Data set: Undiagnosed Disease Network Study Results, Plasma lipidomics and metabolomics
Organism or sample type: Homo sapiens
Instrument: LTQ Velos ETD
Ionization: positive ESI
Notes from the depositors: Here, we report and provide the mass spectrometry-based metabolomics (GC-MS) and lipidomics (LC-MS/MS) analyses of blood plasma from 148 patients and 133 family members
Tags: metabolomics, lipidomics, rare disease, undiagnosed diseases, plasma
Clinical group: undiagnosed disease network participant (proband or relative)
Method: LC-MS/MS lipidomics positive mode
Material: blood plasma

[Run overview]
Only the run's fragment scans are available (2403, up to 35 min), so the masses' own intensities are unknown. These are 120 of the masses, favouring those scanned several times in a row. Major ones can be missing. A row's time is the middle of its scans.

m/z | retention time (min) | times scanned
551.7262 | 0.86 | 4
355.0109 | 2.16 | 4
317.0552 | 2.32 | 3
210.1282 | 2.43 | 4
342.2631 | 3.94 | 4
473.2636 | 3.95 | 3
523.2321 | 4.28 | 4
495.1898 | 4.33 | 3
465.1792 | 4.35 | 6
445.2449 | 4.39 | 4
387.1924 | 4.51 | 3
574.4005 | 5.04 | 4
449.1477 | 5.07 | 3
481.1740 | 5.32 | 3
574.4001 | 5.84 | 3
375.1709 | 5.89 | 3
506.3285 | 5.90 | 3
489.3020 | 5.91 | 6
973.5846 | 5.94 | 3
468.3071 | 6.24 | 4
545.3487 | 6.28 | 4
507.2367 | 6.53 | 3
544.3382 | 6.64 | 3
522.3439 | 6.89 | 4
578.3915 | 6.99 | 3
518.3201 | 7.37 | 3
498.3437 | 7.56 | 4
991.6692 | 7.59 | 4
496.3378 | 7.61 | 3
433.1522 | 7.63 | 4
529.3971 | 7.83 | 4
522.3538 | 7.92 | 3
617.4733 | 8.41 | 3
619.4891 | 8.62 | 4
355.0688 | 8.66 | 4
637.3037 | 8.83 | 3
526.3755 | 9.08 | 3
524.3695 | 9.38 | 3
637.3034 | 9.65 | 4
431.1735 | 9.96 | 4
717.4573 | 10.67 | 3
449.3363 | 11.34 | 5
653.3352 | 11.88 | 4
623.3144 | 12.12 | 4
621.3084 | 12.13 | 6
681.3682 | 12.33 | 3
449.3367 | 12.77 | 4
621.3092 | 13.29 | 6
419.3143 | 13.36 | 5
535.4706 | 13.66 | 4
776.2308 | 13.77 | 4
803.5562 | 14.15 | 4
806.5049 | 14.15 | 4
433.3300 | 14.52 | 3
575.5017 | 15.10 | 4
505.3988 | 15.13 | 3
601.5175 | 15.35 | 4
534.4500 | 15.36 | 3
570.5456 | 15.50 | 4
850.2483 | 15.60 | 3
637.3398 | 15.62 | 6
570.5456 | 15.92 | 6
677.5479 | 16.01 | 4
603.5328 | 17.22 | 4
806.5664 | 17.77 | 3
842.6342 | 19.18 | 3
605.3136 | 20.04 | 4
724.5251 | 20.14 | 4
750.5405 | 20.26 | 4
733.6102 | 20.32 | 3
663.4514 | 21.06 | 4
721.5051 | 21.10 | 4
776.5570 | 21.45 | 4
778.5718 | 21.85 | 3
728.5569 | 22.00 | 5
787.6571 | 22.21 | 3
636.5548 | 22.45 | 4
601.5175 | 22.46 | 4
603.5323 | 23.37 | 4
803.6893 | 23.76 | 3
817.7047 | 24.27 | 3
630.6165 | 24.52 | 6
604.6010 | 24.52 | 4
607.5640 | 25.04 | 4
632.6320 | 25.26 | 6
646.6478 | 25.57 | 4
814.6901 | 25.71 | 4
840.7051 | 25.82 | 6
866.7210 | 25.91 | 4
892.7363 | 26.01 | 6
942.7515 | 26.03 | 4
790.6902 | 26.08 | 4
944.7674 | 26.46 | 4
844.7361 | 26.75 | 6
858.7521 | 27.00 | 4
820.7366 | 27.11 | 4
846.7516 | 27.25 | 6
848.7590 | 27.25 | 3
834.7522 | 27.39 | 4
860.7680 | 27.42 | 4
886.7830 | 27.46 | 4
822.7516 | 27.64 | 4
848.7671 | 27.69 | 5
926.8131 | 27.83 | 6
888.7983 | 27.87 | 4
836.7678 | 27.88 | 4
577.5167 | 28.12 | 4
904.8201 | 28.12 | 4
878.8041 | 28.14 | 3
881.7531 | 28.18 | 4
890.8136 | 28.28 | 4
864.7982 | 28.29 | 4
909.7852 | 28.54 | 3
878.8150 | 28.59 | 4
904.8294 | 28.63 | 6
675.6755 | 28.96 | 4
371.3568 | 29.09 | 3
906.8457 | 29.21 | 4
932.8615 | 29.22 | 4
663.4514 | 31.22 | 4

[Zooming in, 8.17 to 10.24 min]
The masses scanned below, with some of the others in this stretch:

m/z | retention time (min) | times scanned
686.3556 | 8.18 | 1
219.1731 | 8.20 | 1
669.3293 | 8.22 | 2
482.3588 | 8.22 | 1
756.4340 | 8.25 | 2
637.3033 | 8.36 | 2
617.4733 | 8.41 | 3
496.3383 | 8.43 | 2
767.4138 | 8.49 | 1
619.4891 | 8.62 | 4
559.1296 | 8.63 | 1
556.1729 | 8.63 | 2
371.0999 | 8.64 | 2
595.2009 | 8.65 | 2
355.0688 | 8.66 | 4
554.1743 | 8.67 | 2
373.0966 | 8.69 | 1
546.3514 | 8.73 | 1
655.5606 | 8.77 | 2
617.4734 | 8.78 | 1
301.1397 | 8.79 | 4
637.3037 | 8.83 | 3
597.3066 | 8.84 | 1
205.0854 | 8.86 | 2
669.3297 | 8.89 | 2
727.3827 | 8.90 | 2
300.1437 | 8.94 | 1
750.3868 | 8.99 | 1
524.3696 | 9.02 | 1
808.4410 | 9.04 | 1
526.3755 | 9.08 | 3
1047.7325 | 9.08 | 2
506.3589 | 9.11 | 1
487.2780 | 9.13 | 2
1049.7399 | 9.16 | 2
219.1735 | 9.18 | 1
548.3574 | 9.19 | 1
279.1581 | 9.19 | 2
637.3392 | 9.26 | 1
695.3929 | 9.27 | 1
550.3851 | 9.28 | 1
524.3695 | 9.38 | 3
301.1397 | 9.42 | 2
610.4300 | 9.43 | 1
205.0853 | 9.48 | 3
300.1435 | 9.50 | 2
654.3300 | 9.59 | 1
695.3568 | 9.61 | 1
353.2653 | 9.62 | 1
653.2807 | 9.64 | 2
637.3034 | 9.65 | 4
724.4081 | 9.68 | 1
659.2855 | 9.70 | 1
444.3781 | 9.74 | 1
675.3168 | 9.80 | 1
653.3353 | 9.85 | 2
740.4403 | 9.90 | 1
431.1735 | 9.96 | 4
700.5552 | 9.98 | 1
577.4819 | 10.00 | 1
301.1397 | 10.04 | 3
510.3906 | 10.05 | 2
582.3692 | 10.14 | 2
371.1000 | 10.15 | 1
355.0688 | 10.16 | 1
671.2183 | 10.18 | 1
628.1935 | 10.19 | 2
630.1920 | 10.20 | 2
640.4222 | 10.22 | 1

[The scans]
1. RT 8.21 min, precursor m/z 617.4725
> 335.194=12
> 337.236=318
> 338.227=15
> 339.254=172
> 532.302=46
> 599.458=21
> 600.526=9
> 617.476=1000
Ion formula probably C36H66NaO6+.
Peak assignments:
m/z 337.236 C18H34NaO4+
m/z 617.476 C36H66NaO6+ precursor

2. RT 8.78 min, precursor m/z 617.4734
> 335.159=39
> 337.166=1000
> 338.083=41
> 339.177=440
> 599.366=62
Ion formula probably C36H66NaO6+. This scan alone may not settle the call.

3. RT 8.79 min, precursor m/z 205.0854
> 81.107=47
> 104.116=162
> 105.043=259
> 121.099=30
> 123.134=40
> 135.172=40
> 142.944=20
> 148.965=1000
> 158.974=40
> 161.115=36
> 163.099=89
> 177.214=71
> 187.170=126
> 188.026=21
Ion formula probably C12H13O3+. This scan alone may not settle the call. Some main peaks are unassigned, so the spectrum may be mixed.

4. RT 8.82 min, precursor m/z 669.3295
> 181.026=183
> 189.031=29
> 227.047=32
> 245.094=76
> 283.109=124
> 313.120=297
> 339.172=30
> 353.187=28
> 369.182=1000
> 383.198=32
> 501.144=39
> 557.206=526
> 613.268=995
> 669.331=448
Losses from the precursor: C4H8 to 613.268. Ranked ion formulas (unconfirmed): C34H55O9P2+ 0.20.

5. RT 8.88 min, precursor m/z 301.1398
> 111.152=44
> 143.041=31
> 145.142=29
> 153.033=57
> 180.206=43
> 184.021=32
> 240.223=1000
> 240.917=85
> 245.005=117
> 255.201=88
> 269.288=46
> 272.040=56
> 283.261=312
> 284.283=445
Composition C16H22NaO4+; not identified further. This scan alone may not settle the call.

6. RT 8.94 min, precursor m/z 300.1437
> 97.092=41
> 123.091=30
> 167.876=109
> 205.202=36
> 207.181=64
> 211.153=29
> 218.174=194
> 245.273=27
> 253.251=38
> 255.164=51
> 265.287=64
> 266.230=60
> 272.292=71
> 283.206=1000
Ion formula probably C15H18N5O2+. This scan alone may not settle the call. Some main peaks are unassigned, so the spectrum may be mixed.

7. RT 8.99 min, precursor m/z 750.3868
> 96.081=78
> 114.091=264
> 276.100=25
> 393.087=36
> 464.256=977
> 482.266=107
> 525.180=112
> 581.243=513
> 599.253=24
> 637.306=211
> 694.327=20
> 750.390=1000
Fragments with one fitting formula: 114.091 C6H12NO+, 96.081 C6H10N+.

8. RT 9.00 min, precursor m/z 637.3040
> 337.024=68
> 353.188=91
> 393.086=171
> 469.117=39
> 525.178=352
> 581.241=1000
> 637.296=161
Ranked ion formulas (unconfirmed): C33H51O8P2+ 0.18.

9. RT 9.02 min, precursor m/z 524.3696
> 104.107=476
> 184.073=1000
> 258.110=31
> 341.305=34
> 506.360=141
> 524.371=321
LPC 18:0, C26H54NO7P, [M+H]+; lysophosphatidylcholine by its class-specific fragments.
Peak assignments:
m/z 104.107 C5H14NO+
m/z 184.073 C5H15NO4P+
m/z 506.360 C26H53NO6P+ (H2O lost)
m/z 524.371 C26H55NO7P+ precursor

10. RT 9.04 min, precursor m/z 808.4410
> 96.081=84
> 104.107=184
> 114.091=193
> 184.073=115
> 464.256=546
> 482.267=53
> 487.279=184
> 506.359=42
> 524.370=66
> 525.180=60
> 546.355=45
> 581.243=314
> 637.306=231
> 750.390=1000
Fragments with one fitting formula: 114.091 C6H12NO+, 104.107 C5H14NO+, 96.081 C6H10N+.

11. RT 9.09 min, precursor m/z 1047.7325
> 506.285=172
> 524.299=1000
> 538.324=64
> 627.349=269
Appears at about the same time as scan 9, and together they fit one molecule, C26H54NO7P, as [M+H]+ there and [2M+H]+ here. The ion is then C52H109N2O14P2+.

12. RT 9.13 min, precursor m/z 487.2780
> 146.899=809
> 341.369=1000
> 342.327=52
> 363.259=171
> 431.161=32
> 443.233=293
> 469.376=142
Ion formula probably C23H45NaO7P+. This scan alone may not settle the call.

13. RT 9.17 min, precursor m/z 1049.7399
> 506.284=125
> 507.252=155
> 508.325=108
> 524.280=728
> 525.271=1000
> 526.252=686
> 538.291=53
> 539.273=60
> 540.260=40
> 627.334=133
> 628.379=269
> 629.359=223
Ion formula probably C52H109N2O14P2+. The selected precursor is its M+2 isotope peak.

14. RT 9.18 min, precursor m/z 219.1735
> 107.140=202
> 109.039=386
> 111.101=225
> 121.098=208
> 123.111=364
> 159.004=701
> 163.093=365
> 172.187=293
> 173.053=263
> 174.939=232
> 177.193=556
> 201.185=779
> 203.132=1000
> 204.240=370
Composition C15H23O+; not identified further. This scan alone may not settle the call. Some main peaks are unassigned, so the spectrum may be mixed.

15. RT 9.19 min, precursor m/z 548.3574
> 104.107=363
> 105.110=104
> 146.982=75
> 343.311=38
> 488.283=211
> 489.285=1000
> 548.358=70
Ion formula probably C26H54NNaO7P+. The selected precursor is its M+2 isotope peak.

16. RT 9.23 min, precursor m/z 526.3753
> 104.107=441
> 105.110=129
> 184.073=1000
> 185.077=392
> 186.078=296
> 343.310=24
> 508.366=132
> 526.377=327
Ion formula probably C26H55NO7P+. The selected precursor is its M+2 isotope peak.

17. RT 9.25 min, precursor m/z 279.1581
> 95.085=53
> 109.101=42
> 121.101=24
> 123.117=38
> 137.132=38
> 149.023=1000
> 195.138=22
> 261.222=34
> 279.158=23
Tentatively Dibutyl phthalate, CCCCOC(=O)c1ccccc1C(=O)OCCCC or a related isomer (C16H22O4, [M+H]+). Class: Benzene and substituted derivatives.
Peak assignments:
m/z 95.085 C7H11+
m/z 109.101 C8H13+
m/z 149.023 C8H5O3+
m/z 279.158 C16H23O4+ precursor

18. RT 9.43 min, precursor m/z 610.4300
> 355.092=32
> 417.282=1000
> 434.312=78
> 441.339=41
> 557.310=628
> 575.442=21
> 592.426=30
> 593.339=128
Composition C34H60NO8+; not identified further. This scan alone may not settle the call.

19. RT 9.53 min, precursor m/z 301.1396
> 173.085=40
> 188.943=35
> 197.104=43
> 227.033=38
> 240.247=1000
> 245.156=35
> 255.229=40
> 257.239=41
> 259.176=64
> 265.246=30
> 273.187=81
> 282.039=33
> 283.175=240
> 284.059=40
Composition C16H22NaO4+; not identified further. Another ion of the same compound would help confirm this.

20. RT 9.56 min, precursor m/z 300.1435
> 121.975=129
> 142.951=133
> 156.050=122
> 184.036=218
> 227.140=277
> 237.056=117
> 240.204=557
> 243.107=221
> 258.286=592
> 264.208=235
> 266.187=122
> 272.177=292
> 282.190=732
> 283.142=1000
Ion formula probably C14H22NO6+.

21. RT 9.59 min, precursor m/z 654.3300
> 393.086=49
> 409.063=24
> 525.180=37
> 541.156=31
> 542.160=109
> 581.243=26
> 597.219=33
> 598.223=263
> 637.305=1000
Ion formula probably C33H54NO8P2+. This spectrum alone may not be enough to confirm it.
Peak assignments:
m/z 393.086 C15H23O8P2+
m/z 637.305 C33H51O8P2+ (NH3 lost)
Ranked candidates for C33H50O8P2 [M+NH4]+:
CC(C)(C)c1ccc(OP2(=O)OCC3(CO2)COP(=O)(Oc2ccc(C(C)(C)C)cc2C(C)(C)C)OC3)c(C(C)(C)C)c1 (0.30)
something else (0.70)

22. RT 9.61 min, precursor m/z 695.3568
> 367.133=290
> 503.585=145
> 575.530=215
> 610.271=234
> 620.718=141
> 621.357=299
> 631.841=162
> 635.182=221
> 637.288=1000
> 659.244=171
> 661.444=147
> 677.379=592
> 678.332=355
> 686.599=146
Losses from the precursor: NH3 to 678.332, C2H2O3 to 621.357.

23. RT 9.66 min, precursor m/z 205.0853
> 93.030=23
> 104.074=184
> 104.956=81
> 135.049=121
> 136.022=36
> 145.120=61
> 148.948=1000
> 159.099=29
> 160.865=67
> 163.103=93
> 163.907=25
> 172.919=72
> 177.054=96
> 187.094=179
Ion formula probably C12H13O3+. This scan alone may not settle the call. Some main peaks are unassigned, so the spectrum may be mixed.

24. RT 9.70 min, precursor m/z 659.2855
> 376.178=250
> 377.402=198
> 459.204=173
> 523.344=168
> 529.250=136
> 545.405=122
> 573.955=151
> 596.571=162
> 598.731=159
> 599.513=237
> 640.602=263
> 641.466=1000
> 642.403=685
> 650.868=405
Ion formula probably C33H50NaO8P2+. Another ion of the same compound would help confirm this.

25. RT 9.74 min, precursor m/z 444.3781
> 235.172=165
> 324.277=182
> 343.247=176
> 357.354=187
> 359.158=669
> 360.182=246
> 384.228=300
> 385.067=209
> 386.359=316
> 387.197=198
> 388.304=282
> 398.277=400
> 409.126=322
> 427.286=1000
Reads as siloxane background ion. This scan alone may not settle the call.

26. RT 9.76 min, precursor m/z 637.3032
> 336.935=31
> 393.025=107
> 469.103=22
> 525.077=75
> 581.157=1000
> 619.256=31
Ion formula probably C33H51O8P2+. This scan alone may not settle the call. Some main peaks are unassigned, so the spectrum may be mixed.

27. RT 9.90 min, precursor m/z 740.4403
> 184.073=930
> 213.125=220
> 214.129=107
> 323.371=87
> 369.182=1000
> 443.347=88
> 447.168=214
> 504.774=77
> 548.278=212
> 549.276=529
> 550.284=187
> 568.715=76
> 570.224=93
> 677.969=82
Ranked ion formulas (unconfirmed): C48H58N3O4+ 0.08.

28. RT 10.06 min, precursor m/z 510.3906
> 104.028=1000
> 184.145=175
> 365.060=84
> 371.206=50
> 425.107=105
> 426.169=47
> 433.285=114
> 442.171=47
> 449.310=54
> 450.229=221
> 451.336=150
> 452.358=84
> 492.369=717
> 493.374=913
Ion formula probably C26H57NO6P+. Some main peaks are unassigned, so the spectrum may be mixed.

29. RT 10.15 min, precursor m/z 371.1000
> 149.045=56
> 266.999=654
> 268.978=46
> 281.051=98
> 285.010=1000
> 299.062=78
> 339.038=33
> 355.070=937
Reads as siloxane background ion. This scan alone may not settle the call.

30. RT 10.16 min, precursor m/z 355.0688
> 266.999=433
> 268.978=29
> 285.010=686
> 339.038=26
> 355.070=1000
Reads as siloxane background ion.

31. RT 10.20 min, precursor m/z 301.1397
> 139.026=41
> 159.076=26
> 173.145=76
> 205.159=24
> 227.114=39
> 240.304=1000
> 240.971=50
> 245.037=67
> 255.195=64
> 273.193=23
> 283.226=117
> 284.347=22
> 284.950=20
Ion formula probably C16H22NaO4+. This scan alone may not settle the call.

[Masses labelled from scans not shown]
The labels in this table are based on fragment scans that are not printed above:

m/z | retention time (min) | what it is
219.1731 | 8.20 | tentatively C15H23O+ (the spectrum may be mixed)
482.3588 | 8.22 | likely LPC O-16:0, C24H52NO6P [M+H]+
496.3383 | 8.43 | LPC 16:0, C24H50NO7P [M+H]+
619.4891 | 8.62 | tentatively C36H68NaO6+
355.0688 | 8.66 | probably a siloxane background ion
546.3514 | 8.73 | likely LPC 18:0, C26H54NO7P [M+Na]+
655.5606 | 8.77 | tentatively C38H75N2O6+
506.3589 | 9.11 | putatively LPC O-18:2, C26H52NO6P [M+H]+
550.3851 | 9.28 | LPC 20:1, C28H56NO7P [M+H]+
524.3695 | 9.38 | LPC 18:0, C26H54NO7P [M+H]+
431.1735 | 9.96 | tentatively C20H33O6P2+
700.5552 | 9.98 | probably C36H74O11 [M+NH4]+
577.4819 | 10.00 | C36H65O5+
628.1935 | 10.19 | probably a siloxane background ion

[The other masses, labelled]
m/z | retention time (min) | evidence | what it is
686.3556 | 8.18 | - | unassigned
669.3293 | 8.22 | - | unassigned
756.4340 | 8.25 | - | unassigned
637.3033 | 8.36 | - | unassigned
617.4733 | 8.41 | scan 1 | tentatively C36H66NaO6+
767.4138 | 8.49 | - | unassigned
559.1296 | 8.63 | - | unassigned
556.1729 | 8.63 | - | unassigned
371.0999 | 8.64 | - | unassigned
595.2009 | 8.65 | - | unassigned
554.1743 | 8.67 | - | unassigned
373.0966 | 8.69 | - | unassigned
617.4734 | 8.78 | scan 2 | tentatively C36H66NaO6+
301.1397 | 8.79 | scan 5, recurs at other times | probably C16H22NaO4+ (perhaps background, or a peak's tail)
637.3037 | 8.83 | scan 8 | unassigned
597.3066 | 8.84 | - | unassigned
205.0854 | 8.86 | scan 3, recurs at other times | tentatively C12H13O3+ (the spectrum may be mixed) (perhaps background, or a peak's tail)
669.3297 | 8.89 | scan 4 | unassigned
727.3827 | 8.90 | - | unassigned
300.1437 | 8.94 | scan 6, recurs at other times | tentatively C15H18N5O2+ (the spectrum may be mixed) (perhaps background, or a peak's tail)
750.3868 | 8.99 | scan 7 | unassigned
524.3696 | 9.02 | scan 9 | LPC 18:0, C26H54NO7P [M+H]+
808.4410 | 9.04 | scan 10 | unassigned
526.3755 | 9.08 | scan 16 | perhaps an isotope peak of C26H55NO7P+
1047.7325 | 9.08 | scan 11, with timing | probably [2M+H]+ of the molecule that gives 524.3696 (LPC 18:0)
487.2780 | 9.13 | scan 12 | tentatively C23H45NaO7P+
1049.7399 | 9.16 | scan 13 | perhaps an isotope peak of C52H109N2O14P2+
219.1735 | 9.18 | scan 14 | probably C15H23O+ (the spectrum may be mixed)
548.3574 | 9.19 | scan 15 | perhaps an isotope peak of C26H54NNaO7P+
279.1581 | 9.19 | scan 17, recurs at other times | tentatively Dibutyl phthalate or an isomer, C16H22O4 [M+H]+, usually a lab contaminant (perhaps background, or a peak's tail)
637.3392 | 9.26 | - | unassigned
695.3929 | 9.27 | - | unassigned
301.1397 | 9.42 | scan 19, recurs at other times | probably C16H22NaO4+ (perhaps background, or a peak's tail)
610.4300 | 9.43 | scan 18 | probably C34H60NO8+
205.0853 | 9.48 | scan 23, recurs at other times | tentatively C12H13O3+ (the spectrum may be mixed) (perhaps background, or a peak's tail)
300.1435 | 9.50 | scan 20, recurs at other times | tentatively C14H22NO6+ (perhaps background, or a peak's tail)
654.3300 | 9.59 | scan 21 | tentatively C33H54NO8P2+
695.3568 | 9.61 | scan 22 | unassigned
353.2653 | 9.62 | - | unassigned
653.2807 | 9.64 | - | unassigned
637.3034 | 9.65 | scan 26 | tentatively C33H51O8P2+ (the spectrum may be mixed)
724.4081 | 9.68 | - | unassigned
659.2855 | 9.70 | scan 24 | tentatively C33H50NaO8P2+
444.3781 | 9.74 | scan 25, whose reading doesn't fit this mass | unassigned
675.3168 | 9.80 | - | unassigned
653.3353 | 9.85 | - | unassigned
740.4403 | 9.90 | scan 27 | unassigned
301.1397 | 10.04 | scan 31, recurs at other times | tentatively C16H22NaO4+ (perhaps background, or a peak's tail)
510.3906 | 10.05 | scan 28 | tentatively C26H57NO6P+ (the spectrum may be mixed)
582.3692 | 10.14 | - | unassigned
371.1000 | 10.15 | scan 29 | probably a siloxane background ion
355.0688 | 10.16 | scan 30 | probably a siloxane background ion
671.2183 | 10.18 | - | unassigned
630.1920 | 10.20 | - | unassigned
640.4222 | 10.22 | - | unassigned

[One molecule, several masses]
- At 9.02 min, 2 masses probably come from one molecule, LPC 18:0 (C26H54NO7P): 524.3696 [M+H]+ and 1047.7325 [2M+H]+.